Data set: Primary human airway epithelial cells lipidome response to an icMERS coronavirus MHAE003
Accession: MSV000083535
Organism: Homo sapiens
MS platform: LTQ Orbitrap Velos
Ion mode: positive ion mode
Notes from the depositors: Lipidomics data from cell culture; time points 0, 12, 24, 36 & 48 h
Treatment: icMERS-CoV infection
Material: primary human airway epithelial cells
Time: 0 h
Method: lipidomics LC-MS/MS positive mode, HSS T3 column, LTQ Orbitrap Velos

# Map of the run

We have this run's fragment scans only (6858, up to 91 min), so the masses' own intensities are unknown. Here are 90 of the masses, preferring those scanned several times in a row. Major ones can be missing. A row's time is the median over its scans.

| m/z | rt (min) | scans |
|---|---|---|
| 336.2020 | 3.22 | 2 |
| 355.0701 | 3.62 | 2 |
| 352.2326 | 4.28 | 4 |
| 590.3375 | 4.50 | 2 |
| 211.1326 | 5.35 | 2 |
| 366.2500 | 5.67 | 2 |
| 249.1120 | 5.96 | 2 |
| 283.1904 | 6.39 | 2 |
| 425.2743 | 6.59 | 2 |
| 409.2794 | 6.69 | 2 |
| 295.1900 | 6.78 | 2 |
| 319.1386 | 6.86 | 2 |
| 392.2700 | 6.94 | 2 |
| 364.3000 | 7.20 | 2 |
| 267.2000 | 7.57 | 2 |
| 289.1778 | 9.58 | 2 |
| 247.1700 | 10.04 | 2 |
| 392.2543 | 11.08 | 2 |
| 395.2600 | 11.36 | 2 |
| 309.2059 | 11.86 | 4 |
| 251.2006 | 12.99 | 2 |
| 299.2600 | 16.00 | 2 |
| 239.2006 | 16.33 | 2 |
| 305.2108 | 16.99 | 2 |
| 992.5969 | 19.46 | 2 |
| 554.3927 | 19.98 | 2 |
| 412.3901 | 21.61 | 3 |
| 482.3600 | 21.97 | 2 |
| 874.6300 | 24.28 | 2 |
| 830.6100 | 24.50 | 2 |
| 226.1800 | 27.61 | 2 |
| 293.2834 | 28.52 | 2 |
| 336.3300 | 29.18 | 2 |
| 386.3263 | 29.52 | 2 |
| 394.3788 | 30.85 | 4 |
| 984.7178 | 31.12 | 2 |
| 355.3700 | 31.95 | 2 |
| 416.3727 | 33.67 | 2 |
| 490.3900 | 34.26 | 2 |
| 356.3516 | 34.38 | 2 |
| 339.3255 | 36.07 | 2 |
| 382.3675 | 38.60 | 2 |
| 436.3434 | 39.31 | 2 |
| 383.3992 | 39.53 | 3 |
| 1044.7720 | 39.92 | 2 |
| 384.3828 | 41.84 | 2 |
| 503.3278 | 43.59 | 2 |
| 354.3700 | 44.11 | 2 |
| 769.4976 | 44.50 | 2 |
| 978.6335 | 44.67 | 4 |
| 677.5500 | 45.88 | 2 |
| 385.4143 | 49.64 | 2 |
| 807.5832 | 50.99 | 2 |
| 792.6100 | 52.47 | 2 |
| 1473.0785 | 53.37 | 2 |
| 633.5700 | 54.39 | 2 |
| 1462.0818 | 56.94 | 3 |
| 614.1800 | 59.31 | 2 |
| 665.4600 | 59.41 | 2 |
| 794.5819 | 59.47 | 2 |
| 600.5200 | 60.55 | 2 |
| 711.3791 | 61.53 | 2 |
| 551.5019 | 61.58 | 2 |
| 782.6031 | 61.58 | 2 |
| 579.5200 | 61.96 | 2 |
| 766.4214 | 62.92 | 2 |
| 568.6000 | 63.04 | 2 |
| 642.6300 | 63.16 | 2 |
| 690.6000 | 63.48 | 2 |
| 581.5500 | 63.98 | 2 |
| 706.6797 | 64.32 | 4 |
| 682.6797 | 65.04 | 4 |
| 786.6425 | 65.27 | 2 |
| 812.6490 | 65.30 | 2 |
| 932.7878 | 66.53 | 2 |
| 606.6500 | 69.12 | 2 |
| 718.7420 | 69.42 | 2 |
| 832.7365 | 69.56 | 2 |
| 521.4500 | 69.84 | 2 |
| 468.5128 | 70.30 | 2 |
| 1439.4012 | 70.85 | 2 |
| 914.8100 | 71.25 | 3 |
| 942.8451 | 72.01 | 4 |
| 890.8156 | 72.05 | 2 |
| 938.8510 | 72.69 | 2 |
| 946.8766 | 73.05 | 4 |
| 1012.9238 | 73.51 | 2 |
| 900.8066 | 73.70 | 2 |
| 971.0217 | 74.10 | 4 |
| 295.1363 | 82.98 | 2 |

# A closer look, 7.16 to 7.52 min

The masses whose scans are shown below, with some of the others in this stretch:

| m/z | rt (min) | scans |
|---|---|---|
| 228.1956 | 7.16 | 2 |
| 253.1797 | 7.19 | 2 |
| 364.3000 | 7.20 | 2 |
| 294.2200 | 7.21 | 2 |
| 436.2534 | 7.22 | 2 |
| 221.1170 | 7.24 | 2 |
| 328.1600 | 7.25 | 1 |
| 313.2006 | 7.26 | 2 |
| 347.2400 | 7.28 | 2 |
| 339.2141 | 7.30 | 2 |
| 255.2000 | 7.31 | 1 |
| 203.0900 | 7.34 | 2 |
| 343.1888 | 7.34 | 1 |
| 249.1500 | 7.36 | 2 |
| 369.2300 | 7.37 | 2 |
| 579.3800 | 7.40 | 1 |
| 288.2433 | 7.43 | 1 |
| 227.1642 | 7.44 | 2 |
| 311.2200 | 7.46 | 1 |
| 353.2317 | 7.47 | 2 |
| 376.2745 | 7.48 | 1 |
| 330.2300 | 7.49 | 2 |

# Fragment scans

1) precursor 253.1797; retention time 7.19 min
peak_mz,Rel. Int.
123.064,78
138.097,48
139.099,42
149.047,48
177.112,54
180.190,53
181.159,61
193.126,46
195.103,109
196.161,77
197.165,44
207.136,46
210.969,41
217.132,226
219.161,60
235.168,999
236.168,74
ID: Composition C15H25O3+; not identified further.

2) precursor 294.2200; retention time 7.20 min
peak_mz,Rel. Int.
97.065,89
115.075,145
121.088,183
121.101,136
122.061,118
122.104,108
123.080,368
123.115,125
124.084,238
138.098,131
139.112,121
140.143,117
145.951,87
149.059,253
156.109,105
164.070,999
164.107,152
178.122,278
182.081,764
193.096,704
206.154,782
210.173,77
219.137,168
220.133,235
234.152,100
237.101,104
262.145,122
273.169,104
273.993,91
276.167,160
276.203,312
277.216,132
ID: Low-mass fragments fit 140.143 C9H18N+, 121.101 C9H13+. No formula scored well. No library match.

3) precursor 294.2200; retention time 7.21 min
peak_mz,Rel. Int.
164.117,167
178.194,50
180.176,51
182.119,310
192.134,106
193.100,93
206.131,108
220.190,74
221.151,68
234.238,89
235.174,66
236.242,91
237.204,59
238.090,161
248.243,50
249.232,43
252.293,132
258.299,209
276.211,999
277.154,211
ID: Neutral losses: H2O to 276.211. No formula scored well. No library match.

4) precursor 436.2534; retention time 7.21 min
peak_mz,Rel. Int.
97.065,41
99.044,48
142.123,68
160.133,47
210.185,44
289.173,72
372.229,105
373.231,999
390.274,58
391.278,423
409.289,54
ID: Tentative composition C20H38NO9+. This spectrum alone may not be enough to confirm it.

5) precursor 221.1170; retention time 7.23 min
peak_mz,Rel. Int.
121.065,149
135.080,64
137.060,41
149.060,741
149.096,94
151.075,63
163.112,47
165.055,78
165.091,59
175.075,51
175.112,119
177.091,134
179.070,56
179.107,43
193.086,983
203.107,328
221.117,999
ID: Composition C13H17O3+; not identified further.

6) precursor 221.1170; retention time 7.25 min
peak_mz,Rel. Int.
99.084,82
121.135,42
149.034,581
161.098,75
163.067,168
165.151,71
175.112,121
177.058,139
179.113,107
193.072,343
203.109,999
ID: Neutral losses: CH2O2 to 175.112. Tentative composition C13H17O3+. Some main peaks are unassigned, so the spectrum may be mixed.

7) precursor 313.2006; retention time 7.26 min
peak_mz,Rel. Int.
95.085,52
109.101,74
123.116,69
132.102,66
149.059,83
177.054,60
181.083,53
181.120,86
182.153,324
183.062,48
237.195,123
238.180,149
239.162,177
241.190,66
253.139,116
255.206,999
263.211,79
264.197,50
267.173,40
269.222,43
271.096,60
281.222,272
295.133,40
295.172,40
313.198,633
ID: Tentative composition C17H29O5+. This scan alone may not settle the call.

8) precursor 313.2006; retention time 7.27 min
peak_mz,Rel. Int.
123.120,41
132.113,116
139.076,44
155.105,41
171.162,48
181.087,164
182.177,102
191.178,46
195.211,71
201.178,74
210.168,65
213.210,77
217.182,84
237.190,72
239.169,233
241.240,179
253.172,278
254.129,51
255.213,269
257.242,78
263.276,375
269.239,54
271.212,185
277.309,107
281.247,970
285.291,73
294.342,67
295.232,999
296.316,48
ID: Tentative composition C17H29O5+. This scan alone may not settle the call. Some main peaks are unassigned, so the spectrum may be mixed.

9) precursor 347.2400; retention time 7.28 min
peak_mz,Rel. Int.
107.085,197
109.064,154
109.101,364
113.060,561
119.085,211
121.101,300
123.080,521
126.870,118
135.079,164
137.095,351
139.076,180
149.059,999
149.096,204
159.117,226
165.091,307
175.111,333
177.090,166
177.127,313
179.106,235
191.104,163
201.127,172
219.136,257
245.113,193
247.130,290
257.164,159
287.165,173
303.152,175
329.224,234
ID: Low-mass fragments fit 159.117 C12H15+, 121.101 C9H13+, 119.085 C9H11+, 109.101 C8H13+, 107.085 C8H11+. No formula scored well. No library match.

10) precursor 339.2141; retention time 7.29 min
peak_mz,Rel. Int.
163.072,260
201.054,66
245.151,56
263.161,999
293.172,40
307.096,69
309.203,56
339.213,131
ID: Candidate ion formulas, none certain: C17H32NaO5+ 0.09. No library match.

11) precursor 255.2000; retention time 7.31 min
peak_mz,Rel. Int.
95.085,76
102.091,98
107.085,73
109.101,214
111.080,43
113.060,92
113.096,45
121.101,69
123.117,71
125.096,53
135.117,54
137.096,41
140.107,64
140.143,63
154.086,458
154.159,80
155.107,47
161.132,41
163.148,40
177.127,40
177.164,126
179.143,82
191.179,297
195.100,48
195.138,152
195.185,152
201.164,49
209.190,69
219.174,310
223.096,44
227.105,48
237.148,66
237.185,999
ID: No formula scored well. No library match.

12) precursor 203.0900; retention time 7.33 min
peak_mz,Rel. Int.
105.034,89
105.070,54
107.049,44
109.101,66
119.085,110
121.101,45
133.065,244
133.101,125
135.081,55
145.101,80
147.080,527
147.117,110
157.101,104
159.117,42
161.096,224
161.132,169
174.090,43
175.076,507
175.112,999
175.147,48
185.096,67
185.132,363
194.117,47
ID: Low-mass fragments fit 157.101 C12H13+, 145.101 C11H13+, 135.081 C9H11O+, 133.101 C10H13+, 119.085 C9H11+. No formula scored well. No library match.

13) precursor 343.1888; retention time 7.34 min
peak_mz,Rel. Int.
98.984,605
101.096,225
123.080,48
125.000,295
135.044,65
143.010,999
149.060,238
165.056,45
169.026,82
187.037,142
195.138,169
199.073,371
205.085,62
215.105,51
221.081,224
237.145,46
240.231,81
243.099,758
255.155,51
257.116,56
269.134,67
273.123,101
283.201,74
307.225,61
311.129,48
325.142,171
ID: Likely formula C14H31O7P ([M+H]+, ion C14H32O7P+).
Chance of each structure for C14H31O7P [M+H]+: bis(2-butoxyethyl) 2-hydroxyethyl phosphate, CCCCOCCOP(=O)(OCCO)OCCOCCCC 6% | 1-butoxyethyl bis(1-ethoxyethyl) phosphate, CCCCOC(C)OP(=O)(OC(C)OCC)OC(C)OCC 4% | something else 90%

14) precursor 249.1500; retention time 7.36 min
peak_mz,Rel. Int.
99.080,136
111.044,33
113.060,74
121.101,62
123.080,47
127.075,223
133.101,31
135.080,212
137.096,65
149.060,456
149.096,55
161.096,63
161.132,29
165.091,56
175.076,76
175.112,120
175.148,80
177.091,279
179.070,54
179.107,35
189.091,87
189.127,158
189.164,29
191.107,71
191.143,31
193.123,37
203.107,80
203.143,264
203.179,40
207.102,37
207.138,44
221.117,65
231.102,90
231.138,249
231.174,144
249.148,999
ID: Likely formula C15H20O3 ([M+H]+, ion C15H21O3+).

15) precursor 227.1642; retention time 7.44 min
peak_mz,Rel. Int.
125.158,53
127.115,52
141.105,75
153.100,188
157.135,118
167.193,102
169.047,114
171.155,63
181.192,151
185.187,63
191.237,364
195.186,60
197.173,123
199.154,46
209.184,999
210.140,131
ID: Composition C13H23O3+; not identified further. This scan alone may not settle the call. Some main peaks are unassigned, so the spectrum may be mixed.

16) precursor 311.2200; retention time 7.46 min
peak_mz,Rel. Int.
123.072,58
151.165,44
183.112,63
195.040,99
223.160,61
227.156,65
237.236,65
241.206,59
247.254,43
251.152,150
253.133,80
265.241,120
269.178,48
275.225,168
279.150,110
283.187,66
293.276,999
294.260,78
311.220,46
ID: Tentative composition C18H31O4+. This scan alone may not settle the call. Some main peaks are unassigned, so the spectrum may be mixed.

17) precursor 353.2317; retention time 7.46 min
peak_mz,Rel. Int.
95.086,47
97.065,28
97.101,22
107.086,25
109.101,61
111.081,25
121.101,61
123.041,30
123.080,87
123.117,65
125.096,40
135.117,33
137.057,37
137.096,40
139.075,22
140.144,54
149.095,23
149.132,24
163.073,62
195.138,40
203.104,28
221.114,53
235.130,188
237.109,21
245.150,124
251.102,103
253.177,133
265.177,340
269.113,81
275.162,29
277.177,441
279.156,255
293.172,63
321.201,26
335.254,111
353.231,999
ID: Tentative composition C20H33O5+. This spectrum alone may not be enough to confirm it. Some main peaks are unassigned, so the spectrum may be mixed.

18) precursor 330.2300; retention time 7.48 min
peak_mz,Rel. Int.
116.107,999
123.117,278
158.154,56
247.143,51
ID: Low-mass fragments fit 123.117 C9H15+. Candidate ion formulas, none certain: C16H33N3O2P+ 0.56. If right, neutral C16H32N3O2P, [M+H]+. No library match.

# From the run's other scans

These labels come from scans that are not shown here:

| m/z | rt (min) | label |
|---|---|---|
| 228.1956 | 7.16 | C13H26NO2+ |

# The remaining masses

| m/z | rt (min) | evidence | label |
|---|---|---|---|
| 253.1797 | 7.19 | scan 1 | C15H25O3+ |
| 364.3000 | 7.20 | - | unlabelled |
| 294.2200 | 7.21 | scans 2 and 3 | unlabelled |
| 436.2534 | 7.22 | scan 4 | tentatively C20H38NO9+ |
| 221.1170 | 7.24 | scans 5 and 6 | C13H17O3+ |
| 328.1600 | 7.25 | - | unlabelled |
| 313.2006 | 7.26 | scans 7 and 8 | tentatively C17H29O5+ |
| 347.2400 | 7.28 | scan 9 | unlabelled |
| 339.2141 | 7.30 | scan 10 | unlabelled |
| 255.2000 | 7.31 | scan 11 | unlabelled |
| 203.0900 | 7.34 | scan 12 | unlabelled |
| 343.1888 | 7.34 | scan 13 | probably C14H31O7P [M+H]+ |
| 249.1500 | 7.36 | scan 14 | probably C15H20O3 [M+H]+ |
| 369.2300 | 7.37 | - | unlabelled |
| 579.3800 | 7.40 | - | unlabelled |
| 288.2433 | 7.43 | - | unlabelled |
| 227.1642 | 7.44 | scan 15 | probably C13H23O3+ (the spectrum may be mixed) |
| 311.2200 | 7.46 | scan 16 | tentatively C18H31O4+ (the spectrum may be mixed) |
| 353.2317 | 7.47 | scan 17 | tentatively C20H33O5+ (the spectrum may be mixed) |
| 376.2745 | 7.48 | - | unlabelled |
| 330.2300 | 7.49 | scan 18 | unlabelled |